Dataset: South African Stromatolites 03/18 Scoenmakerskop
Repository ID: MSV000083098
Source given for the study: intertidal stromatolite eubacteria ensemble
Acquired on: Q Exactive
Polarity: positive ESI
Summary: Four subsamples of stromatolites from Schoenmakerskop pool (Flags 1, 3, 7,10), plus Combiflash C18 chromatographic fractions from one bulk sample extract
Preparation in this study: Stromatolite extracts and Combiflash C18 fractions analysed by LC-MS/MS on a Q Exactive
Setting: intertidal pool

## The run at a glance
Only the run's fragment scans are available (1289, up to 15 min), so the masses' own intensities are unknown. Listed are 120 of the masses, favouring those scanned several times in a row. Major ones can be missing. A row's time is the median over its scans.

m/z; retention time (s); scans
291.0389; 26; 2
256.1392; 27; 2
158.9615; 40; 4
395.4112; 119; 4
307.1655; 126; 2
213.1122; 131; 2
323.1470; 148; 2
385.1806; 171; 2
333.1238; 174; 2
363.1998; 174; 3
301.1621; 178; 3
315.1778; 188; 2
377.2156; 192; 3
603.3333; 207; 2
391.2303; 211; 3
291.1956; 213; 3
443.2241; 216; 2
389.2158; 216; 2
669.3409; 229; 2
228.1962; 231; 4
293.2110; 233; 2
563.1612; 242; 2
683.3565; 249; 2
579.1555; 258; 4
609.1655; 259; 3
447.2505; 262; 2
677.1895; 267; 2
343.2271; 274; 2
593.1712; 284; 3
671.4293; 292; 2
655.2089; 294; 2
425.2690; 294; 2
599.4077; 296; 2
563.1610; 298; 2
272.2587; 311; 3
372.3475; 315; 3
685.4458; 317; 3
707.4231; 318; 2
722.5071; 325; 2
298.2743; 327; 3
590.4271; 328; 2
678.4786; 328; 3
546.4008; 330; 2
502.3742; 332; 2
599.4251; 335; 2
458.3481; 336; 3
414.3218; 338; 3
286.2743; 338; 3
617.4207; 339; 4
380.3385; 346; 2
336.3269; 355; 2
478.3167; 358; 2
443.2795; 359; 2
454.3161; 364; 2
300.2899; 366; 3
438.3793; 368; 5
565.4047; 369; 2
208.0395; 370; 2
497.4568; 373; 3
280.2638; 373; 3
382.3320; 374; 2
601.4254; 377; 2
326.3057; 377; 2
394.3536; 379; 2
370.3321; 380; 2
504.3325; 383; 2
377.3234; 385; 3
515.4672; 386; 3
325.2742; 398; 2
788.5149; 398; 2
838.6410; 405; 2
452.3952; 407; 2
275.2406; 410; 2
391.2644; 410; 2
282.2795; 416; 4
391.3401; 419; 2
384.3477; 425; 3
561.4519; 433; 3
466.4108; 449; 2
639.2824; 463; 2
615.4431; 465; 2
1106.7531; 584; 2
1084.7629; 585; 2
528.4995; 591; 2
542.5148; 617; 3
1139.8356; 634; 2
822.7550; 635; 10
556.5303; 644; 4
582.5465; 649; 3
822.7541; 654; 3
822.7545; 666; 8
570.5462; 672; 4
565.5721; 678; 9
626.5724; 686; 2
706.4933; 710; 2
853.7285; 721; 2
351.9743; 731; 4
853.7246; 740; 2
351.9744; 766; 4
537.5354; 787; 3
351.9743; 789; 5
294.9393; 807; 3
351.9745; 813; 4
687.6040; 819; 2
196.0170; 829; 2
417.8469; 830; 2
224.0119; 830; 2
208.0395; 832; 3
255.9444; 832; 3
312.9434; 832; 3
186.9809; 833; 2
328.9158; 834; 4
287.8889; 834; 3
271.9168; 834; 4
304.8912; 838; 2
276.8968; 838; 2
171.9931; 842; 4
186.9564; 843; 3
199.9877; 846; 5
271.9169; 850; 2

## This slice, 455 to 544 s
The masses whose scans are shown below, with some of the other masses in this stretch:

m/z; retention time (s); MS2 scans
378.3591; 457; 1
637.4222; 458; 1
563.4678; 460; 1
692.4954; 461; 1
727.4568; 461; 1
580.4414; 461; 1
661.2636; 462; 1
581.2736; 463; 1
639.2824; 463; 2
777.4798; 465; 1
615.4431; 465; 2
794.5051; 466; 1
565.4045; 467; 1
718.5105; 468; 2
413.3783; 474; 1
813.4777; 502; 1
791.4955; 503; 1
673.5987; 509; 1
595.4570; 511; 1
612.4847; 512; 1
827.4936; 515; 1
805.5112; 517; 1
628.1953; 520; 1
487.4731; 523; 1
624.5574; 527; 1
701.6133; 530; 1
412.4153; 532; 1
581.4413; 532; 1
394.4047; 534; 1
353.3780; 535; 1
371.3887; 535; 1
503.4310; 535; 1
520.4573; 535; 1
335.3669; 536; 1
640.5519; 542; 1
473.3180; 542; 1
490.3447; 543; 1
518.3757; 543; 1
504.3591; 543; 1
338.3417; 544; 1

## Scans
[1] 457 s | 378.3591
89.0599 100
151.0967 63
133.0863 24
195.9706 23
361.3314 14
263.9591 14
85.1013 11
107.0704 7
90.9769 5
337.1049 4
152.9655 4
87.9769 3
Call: [M+NH4]+ of C21H44O4; a weak lead is 2-[2-(2-pentadecoxyethoxy)ethoxy]ethanol, CCCCCCCCCCCCCCCOCCOCCOCCO or something close to it.
Fragment ions: 85.1013 C6H13+; 107.0704 C4H11O3+; 151.0967 C6H15O4+; 361.3314 C21H45O4+ loss of NH3

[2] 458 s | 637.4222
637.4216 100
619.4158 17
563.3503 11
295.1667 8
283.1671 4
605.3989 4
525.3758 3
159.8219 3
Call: Best ion formula, uncertain: C41H58NaO4+. This ion alone may not settle the call.
Fragment ions: 283.1671 C17H24NaO2+; 295.1667 C18H24NaO2+; 563.3503 C37H48NaO3+ loss of C4H10O; 605.3989 C40H54NaO3+ loss of CH4O; 637.4216 C41H58NaO4+ (precursor)

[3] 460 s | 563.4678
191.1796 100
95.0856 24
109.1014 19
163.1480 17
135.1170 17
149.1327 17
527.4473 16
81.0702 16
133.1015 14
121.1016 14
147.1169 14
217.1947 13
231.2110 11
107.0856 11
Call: C35H63O5+; most likely C35H62O5 as [M+H]+. No structure assigned. Likely class: Prenol lipids.
Fragment ions: 81.0702 C6H9+; 95.0856 C7H11+; 107.0856 C8H11+; 109.1014 C8H13+; 121.1016 C9H13+; 133.1015 C10H13+; 135.1170 C10H15+; 147.1169 C11H15+; 149.1327 C11H17+; 163.1480 C12H19+; 191.1796 C14H23+; 217.1947 C16H25+; 231.2110 C17H27+; 527.4473 C35H59O3+ loss of 2 H2O
Possible structures for C35H62O5 [M+H]+ (probability): CC(CC(O)C(O)C(O)C(O)CO)C1CCC2(C)C1CCC1(C)C2CCC2C3(C)CCCC(C)(C)C3CCC21C: 9%; CC(C(O)CC(O)C(O)C(O)CO)C1CCC2(C)C1CCC1(C)C2CCC2C3(C)CCCC(C)(C)C3CCC21C: 5%; CC1(C)CCCC2(C)C1CCC1(C)C2CCC2C3(C)CCC(C(CO)CCC(O)C(O)C(O)CO)C3CCC21C (in silico): 4%; none of these: 82%

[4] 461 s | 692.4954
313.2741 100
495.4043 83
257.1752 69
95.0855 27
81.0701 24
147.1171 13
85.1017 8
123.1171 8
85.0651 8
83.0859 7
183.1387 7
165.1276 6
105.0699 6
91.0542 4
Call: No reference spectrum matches. Tentative formulas, best first: C36H70NO11+, score 0.59. If right, neutral C36H66O11, [M+NH4]+. If C36H70NO11+: fragments: 495.4043 C30H55O5+, 313.2741 C19H37O3+, 257.1752 C14H25O4+, 183.1387 C11H19O2+, 165.1276 C11H17O+, 147.1171 C11H15+, 123.1171 C9H15+, 105.0699 C8H9+, 95.0855 C7H11+, 91.0542 C7H7+, 85.1017 C6H13+, 85.0651 C5H9O+, 83.0859 C6H11+, 81.0701 C6H9+.

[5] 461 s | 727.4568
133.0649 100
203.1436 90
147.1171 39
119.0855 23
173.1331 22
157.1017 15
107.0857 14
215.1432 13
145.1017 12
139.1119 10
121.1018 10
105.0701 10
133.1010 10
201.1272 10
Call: C46H63O7+; most likely C46H62O7 as [M+H]+. No structure assigned.
Fragment ions: 105.0701 C8H9+; 107.0857 C8H11+; 119.0855 C9H11+; 121.1018 C9H13+; 133.0649 C9H9O+; 133.1010 C10H13+; 139.1119 C9H15O+; 145.1017 C11H13+; 147.1171 C11H15+; 157.1017 C12H13+; 173.1331 C13H17+; 201.1272 C14H17O+; 203.1436 C14H19O+; 215.1432 C15H19O+

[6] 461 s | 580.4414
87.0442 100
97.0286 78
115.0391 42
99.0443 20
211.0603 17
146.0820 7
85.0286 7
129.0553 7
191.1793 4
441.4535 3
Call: C30H62NO9+; most likely C30H58O9 as [M+NH4]+. No structure assigned.
Fragment ions: 85.0286 C4H5O2+; 87.0442 C4H7O2+; 97.0286 C5H5O2+; 99.0443 C5H7O2+; 115.0391 C5H7O3+; 129.0553 C6H9O3+; 211.0603 C10H11O5+

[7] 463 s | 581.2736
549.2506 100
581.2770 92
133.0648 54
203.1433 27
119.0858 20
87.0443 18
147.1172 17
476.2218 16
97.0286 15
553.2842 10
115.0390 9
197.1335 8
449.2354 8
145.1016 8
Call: Best ion formula, uncertain: C34H37N4O5+. A better scan would help confirm this.
Fragment ions: 87.0443 C4H7O2+; 97.0286 C5H5O2+; 115.0390 C5H7O3+; 119.0858 C9H11+; 133.0648 C9H9O+; 145.1016 C11H13+; 147.1172 C11H15+; 197.1335 C15H17+; 203.1433 C14H19O+; 476.2218 C32H30NO3+; 549.2506 C33H33N4O4+ loss of CH4O; 581.2770 C34H37N4O5+ (precursor)

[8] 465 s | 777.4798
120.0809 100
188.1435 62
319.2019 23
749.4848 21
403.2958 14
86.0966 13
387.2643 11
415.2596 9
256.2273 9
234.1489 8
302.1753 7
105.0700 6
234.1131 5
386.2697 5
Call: C44H65N4O8+; most likely C44H64N4O8 as [M+H]+. No structure assigned.
Fragment ions: 86.0966 C5H12N+; 105.0700 C8H9+; 120.0809 C8H10N+; 188.1435 C13H18N+; 234.1131 C13H16NO3+; 234.1489 C14H20NO2+; 256.2273 C15H30NO2+; 302.1753 C18H24NO3+; 319.2019 C18H27N2O3+; 386.2697 C24H36NO3+; 387.2643 C23H35N2O3+; 403.2958 C24H39N2O3+; 415.2596 C24H35N2O4+; 749.4848 C43H65N4O7+ loss of CO

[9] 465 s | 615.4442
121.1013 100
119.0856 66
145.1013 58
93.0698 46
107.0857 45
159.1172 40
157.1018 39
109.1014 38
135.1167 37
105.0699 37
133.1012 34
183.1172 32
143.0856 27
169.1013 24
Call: Ion formula C41H59O4+; adduct and structure open.
Fragment ions: 93.0698 C7H9+; 105.0699 C8H9+; 107.0857 C8H11+; 109.1014 C8H13+; 119.0856 C9H11+; 121.1013 C9H13+; 133.1012 C10H13+; 135.1167 C10H15+; 143.0856 C11H11+; 145.1013 C11H13+; 157.1018 C12H13+; 159.1172 C12H15+; 169.1013 C13H13+; 183.1172 C14H15+

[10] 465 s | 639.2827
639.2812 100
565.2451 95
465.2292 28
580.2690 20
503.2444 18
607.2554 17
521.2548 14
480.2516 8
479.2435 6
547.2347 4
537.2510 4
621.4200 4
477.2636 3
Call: Best ion formula, uncertain: C36H39N4O7+.
Fragment ions: 537.2510 C32H33N4O4+; 547.2347 C33H31N4O4+ loss of C3H8O3; 565.2451 C33H33N4O5+ loss of C3H6O2; 607.2554 C35H35N4O6+ loss of CH4O; 639.2812 C36H39N4O7+ (precursor)

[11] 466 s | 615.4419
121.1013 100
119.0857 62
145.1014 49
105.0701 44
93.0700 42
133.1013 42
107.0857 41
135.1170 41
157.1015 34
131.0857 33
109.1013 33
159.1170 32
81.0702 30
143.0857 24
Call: Ion formula C41H59O4+; adduct and structure open.
Fragment ions: 81.0702 C6H9+; 93.0700 C7H9+; 105.0701 C8H9+; 107.0857 C8H11+; 109.1013 C8H13+; 119.0857 C9H11+; 121.1013 C9H13+; 131.0857 C10H11+; 133.1013 C10H13+; 135.1170 C10H15+; 143.0857 C11H11+; 145.1014 C11H13+; 157.1015 C12H13+; 159.1170 C12H15+

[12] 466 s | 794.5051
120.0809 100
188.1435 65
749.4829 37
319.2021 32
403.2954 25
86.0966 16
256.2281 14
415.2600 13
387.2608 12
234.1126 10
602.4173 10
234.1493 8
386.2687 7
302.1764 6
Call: Appears at about the same time as scan 8, and the two masses fit one molecule, C44H64N4O8, as [M+H]+ there and [M+NH4]+ here. The ion is then C44H68N5O8+.
Fragment ions: 86.0966 C5H12N+; 120.0809 C8H10N+; 188.1435 C13H18N+; 234.1126 C13H16NO3+; 234.1493 C14H20NO2+; 256.2281 C15H30NO2+; 302.1764 C18H24NO3+; 319.2021 C18H27N2O3+; 386.2687 C24H36NO3+; 387.2608 C18H35N4O5+; 403.2954 C24H39N2O3+; 415.2600 C24H35N2O4+; 602.4173 C34H56N3O6+; 749.4829 C43H65N4O7+ loss of CH3NO

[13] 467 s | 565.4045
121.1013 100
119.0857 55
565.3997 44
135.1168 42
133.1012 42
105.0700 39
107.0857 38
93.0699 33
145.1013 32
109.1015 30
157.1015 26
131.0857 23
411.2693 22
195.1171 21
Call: [M+H]+ of C40H52O2; a weak lead is CC(C#CC1=C(C)CC(O)CC1(C)C)=CC=CC(C)=CC=CC=C(C)C=CC=C(C)C#CC1C(C)=CC(O)CC1(C)C or something close to it.
Fragment ions: 93.0699 C7H9+; 105.0700 C8H9+; 107.0857 C8H11+; 109.1015 C8H13+; 119.0857 C9H11+; 121.1013 C9H13+; 131.0857 C10H11+; 133.1012 C10H13+; 135.1168 C10H15+; 145.1013 C11H13+; 157.1015 C12H13+; 195.1171 C15H15+; 411.2693 C30H35O+; 565.3997 C40H53O2+ (precursor)
Possible structures (probability): violaxanthin, CC(C=CC=C(C)C=CC12OC1(C)CC(O)CC2(C)C)=CC=CC=C(C)C=CC=C(C)C=CC12OC1(C)CC(O)CC2(C)C as [M+H-2H2O]+: 5%; CC(C#CC1=C(C)CC(O)CC1(C)C)=CC=CC(C)=CC=CC=C(C)C=CC=C(C)C#CC1C(C)=CC(O)CC1(C)C as [M+H]+: 5%; none of these: 90%

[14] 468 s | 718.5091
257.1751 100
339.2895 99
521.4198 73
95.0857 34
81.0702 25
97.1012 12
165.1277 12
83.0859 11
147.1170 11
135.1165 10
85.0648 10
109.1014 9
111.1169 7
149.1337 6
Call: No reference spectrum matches. Tentative formulas, best first: C38H72NO11+, score 0.63. If C38H72NO11+: assigned product ions: 521.4198 C32H57O5+, 339.2895 C21H39O3+, 257.1751 C14H25O4+, 165.1277 C11H17O+, 147.1170 C11H15+, 135.1165 C10H15+, 111.1169 C8H15+, 109.1014 C8H13+, 97.1012 C7H13+, 95.0857 C7H11+, 85.0648 C5H9O+, 83.0859 C6H11+, 81.0702 C6H9+.

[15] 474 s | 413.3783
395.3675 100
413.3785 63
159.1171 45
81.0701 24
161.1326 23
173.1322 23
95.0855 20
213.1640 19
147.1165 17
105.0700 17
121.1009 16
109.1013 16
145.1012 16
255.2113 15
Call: Ion formula C29H49O+; adduct and structure open.
Fragment ions: 81.0701 C6H9+; 95.0855 C7H11+; 105.0700 C8H9+; 109.1013 C8H13+; 121.1009 C9H13+; 145.1012 C11H13+; 147.1165 C11H15+; 159.1171 C12H15+; 161.1326 C12H17+; 173.1322 C13H17+; 213.1640 C16H21+; 255.2113 C19H27+; 395.3675 C29H47+ loss of H2O; 413.3785 C29H49O+ (precursor)

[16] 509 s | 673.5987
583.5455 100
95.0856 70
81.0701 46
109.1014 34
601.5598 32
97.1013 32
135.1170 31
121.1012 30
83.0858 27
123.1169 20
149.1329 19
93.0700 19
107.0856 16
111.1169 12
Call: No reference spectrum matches. Tentative formulas, best first: C40H81O7+, score 0.82. If right, neutral C40H80O7, [M+H]+. If C40H81O7+: assigned ions: 583.5455 C40H71O2+, 149.1329 C11H17+, 135.1170 C10H15+, 123.1169 C9H15+, 121.1012 C9H13+, 111.1169 C8H15+, 109.1014 C8H13+, 107.0856 C8H11+, 97.1013 C7H13+, 95.0856 C7H11+, 93.0700 C7H9+, 83.0858 C6H11+, 81.0701 C6H9+.

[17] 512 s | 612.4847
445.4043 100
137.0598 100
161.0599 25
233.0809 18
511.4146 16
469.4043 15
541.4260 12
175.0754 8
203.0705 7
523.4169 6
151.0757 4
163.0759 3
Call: C35H66NO7+; most likely C35H62O7 as [M+NH4]+. No structure assigned.
Fragment ions: 137.0598 C8H9O2+; 151.0757 C9H11O2+; 161.0599 C10H9O2+; 175.0754 C11H11O2+; 203.0705 C12H11O3+; 233.0809 C13H13O4+; 445.4043 C30H53O2+; 469.4043 C32H53O2+; 511.4146 C34H55O3+; 523.4169 C35H55O3+; 541.4260 C35H57O4+

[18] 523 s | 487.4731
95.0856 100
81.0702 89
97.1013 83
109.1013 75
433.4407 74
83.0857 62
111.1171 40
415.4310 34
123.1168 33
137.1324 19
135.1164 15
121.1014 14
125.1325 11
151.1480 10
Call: [M+H]+ of C30H62O4; a weak lead is triacontane-1,3,27,29-tetrol, CC(O)CC(O)CCCCCCCCCCCCCCCCCCCCCCCC(O)CCO or something close to it.
Fragment ions: 81.0702 C6H9+; 83.0857 C6H11+; 95.0856 C7H11+; 97.1013 C7H13+; 109.1013 C8H13+; 111.1171 C8H15+; 121.1014 C9H13+; 123.1168 C9H15+; 125.1325 C9H17+; 135.1164 C10H15+; 137.1324 C10H17+; 151.1480 C11H19+; 415.4310 C30H55+; 433.4407 C30H57O+ loss of 3 H2O
Possible structures for C30H62O4 [M+H]+ (probability): triacontane-1,3,27,29-tetrol, CC(O)CC(O)CCCCCCCCCCCCCCCCCCCCCCCC(O)CCO: 14%; none of these: 86%

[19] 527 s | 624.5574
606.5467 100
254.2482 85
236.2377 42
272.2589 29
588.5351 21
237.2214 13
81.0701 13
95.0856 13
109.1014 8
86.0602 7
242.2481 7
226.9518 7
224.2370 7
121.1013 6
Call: Likely the lipid Cer 38:2;O4 (C38H73NO5, [M+H]+).
Fragment ions: 81.0701 C6H9+; 86.0602 C4H8NO+; 95.0856 C7H11+; 109.1014 C8H13+; 121.1013 C9H13+; 224.2370 C15H30N+; 236.2377 C16H30N+; 237.2214 C16H29O+; 242.2481 C15H32NO+; 254.2482 C16H32NO+; 272.2589 C16H34NO2+; 588.5351 C38H70NO3+ loss of 2 H2O; 606.5467 C38H72NO4+ loss of H2O

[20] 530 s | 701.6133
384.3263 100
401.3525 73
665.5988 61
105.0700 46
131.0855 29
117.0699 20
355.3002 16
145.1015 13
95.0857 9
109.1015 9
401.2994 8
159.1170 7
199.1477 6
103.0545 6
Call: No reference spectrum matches. No formula scored well. Small ions: 159.1170 C12H15+, 145.1015 C11H13+, 131.0855 C10H11+, 117.0699 C9H9+, 109.1015 C8H13+, 105.0700 C8H9+, 103.0545 C8H7+, 95.0857 C7H11+.

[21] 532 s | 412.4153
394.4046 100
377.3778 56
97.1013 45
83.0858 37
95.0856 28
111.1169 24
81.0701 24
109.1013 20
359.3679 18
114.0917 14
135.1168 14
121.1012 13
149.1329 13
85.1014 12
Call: C26H54NO2+; most likely C26H53NO2 as [M+H]+. No structure assigned. Likely class: Fatty Acyls.
Fragment ions: 81.0701 C6H9+; 83.0858 C6H11+; 85.1014 C6H13+; 95.0856 C7H11+; 97.1013 C7H13+; 109.1013 C8H13+; 111.1169 C8H15+; 114.0917 C6H12NO+; 121.1012 C9H13+; 135.1168 C10H15+; 149.1329 C11H17+; 359.3679 C26H47+ loss of 2 H2O + NH3; 377.3778 C26H49O+ loss of H2O + NH3; 394.4046 C26H52NO+ loss of H2O

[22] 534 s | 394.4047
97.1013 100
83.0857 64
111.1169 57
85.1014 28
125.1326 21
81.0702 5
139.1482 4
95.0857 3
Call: Appears at about the same time as scan 21, and together they fit one molecule, C26H53NO2, as [M+H]+ there and [M+H-H2O]+ here. So this ion is probably C26H52NO+.
Fragment ions: 81.0702 C6H9+; 83.0857 C6H11+; 85.1014 C6H13+; 97.1013 C7H13+; 111.1169 C8H15+; 125.1326 C9H17+; 139.1482 C10H19+

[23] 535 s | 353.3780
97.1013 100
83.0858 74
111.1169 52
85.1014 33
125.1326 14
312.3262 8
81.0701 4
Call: Ion formula C24H49O+; adduct and structure open. Likely class: Fatty Acyls.
Fragment ions: 81.0701 C6H9+; 83.0858 C6H11+; 85.1014 C6H13+; 97.1013 C7H13+; 111.1169 C8H15+; 125.1326 C9H17+

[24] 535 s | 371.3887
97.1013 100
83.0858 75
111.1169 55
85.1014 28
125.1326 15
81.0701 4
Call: C24H51O2+; most likely C24H50O2 as [M+H]+. No structure assigned.
Fragment ions: 83.0858 C6H11+; 85.1014 C6H13+; 97.1013 C7H13+; 111.1169 C8H15+; 125.1326 C9H17+
Possible structures for C24H50O2 [M+H]+ (probability): tetracosane-1,14-diol, CCCCCCCCCCC(O)CCCCCCCCCCCCCO: 12%; tetracosane-1,15-diol, CCCCCCCCCC(O)CCCCCCCCCCCCCCO: 9%; tetracosane-1,12-diol, CCCCCCCCCCCCC(O)CCCCCCCCCCCO: 8%; 1,24-Tetracosanediol, OCCCCCCCCCCCCCCCCCCCCCCCCO: 5%; CCCCCCCCCCCC(O)CCCCCCCCCCCCO (in silico): 4%; none of these: 62%

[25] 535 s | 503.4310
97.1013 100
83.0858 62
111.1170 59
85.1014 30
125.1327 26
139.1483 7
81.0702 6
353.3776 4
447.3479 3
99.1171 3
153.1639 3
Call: Ion formula C29H59O6+; adduct and structure open. This ion alone may not settle the call.
Fragment ions: 81.0702 C6H9+; 83.0858 C6H11+; 85.1014 C6H13+; 97.1013 C7H13+; 111.1170 C8H15+; 125.1327 C9H17+; 139.1483 C10H19+; 353.3776 C24H49O+

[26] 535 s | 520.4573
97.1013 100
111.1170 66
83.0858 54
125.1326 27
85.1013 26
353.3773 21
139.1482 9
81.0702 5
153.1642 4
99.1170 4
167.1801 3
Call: C29H62NO6+; most likely C29H58O6 as [M+NH4]+. No structure assigned.
Fragment ions: 81.0702 C6H9+; 83.0858 C6H11+; 85.1013 C6H13+; 97.1013 C7H13+; 99.1170 C7H15+; 111.1170 C8H15+; 125.1326 C9H17+; 139.1482 C10H19+; 153.1642 C11H21+; 353.3773 C24H49O+

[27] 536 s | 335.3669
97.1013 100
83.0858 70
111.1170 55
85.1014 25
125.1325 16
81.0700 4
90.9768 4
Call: Appears at about the same time as scan 24, and together they fit one molecule, C24H50O2, as [M+H]+ there and [M+H-2H2O]+ here. That would make the ion C24H47+.
Fragment ions: 81.0700 C6H9+; 83.0858 C6H11+; 85.1014 C6H13+; 97.1013 C7H13+; 111.1170 C8H15+; 125.1325 C9H17+

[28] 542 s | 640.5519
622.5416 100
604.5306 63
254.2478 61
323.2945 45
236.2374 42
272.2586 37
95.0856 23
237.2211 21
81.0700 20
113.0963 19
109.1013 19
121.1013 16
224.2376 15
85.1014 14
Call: A weak lead: Cer 38:2;O5, C38H73NO6, [M+H]+.
Fragment ions: 81.0700 C6H9+; 85.1014 C6H13+; 95.0856 C7H11+; 109.1013 C8H13+; 113.0963 C7H13O+; 121.1013 C9H13+; 224.2376 C15H30N+; 236.2374 C16H30N+; 237.2211 C16H29O+; 254.2478 C16H32NO+; 272.2586 C16H34NO2+; 323.2945 C21H39O2+; 604.5306 C38H70NO4+ loss of 2 H2O; 622.5416 C38H72NO5+ loss of H2O

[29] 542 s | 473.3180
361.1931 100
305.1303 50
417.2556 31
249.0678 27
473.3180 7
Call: C29H46O3P+; most likely C29H45O3P as [M+H]+. No structure assigned.
Fragment ions: 249.0678 C13H14O3P+; 305.1303 C17H22O3P+; 361.1931 C21H30O3P+; 417.2556 C25H38O3P+ loss of C4H8; 473.3180 C29H46O3P+ (precursor)
Possible structures for C29H45O3P [M+H]+ (probability): CC(C)(C)c1ccc(OP(C)(=O)Oc2ccc(C(C)(C)C)cc2C(C)(C)C)c(C(C)(C)C)c1: 25%; bis(2,4-ditert-butylphenyl) methyl phosphite, COP(Oc1ccc(C(C)(C)C)cc1C(C)(C)C)Oc1ccc(C(C)(C)C)cc1C(C)(C)C: 14%; Cc1cc(C(C)(C)C)c(OP(O)Oc2ccc(C(C)(C)C)cc2C(C)(C)C)c(C(C)(C)C)c1: 11%; none of these: 50%

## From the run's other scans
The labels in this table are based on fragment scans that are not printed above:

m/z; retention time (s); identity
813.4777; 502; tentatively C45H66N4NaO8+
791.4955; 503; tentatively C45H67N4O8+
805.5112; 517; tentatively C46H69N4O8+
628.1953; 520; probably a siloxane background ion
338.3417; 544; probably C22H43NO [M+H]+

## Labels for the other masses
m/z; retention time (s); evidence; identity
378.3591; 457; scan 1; tentatively 2-[2-(2-pentadecoxyethoxy)ethoxy]ethanol or an isomer, C21H44O4 [M+NH4]+, usually a lab contaminant
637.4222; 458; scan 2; tentatively C41H58NaO4+
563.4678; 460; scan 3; probably C35H62O5 [M+H]+
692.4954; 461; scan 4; unlabelled
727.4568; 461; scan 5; probably C46H62O7 [M+H]+
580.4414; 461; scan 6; probably C30H58O9 [M+NH4]+
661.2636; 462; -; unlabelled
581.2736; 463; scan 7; tentatively C34H37N4O5+
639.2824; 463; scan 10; tentatively C36H39N4O7+
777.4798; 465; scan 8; probably C44H64N4O8 [M+H]+
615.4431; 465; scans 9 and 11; C41H59O4+
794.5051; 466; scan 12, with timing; probably [M+NH4]+ of the molecule that gives 777.4798 (C44H64N4O8)
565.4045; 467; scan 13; tentatively CC(C#CC1=C(C)CC(O)CC1(C)C)=CC=CC(C)=CC=CC=C(C)C=CC=C(C)C#CC1C(C)=CC(O)CC1(C)C or an isomer, C40H52O2 [M+H]+
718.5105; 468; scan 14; unlabelled
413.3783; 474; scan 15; C29H49O+
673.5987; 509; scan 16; unlabelled
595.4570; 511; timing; probably [M+H]+ of the molecule that gives 612.4847 (C35H62O7)
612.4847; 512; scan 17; probably C35H62O7 [M+NH4]+
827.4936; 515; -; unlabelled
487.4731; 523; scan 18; tentatively triacontane-1,3,27,29-tetrol or an isomer, C30H62O4 [M+H]+
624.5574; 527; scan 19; likely Cer 38:2;O4, C38H73NO5 [M+H]+
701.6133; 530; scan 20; unlabelled
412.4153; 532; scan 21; probably C26H53NO2 [M+H]+
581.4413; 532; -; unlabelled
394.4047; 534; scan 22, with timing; probably [M+H-H2O]+ of the molecule that gives 412.4153 (C26H53NO2)
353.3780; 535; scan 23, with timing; probably [M+H-H2O]+ of the molecule that gives 371.3887 (C24H50O2)
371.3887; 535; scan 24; probably C24H50O2 [M+H]+
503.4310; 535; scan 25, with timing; probably [M+H]+ of the molecule that gives 520.4573 (C29H58O6)
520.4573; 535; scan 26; probably C29H58O6 [M+NH4]+
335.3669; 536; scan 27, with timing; probably [M+H-2H2O]+ of the molecule that gives 371.3887 (C24H50O2)
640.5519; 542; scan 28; tentatively Cer 38:2;O5, C38H73NO6 [M+H]+
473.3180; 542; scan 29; probably C29H45O3P [M+H]+
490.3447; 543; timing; probably [M+NH4]+ of the molecule that gives 473.3180 (C29H45O3P)
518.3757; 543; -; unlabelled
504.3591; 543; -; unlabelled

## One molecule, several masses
- At 465 s, 2 masses probably come from one molecule, C44H64N4O8: 777.4798 [M+H]+ and 794.5051 [M+NH4]+.
- At 512 s, 2 masses probably come from one molecule, C35H62O7: 612.4847 [M+NH4]+ and 595.4570 [M+H]+.
- At 532 s, 2 masses probably come from one molecule, C26H53NO2: 412.4153 [M+H]+ and 394.4047 [M+H-H2O]+.
- At 535 s, 3 masses probably come from one molecule, C24H50O2: 371.3887 [M+H]+, 353.3780 [M+H-H2O]+ and 335.3669 [M+H-2H2O]+.
- At 535 s, 2 masses probably come from one molecule, C29H58O6: 520.4573 [M+NH4]+ and 503.4310 [M+H]+.
- At 542 s, 2 masses probably come from one molecule, C29H45O3P: 473.3180 [M+H]+ and 490.3447 [M+NH4]+.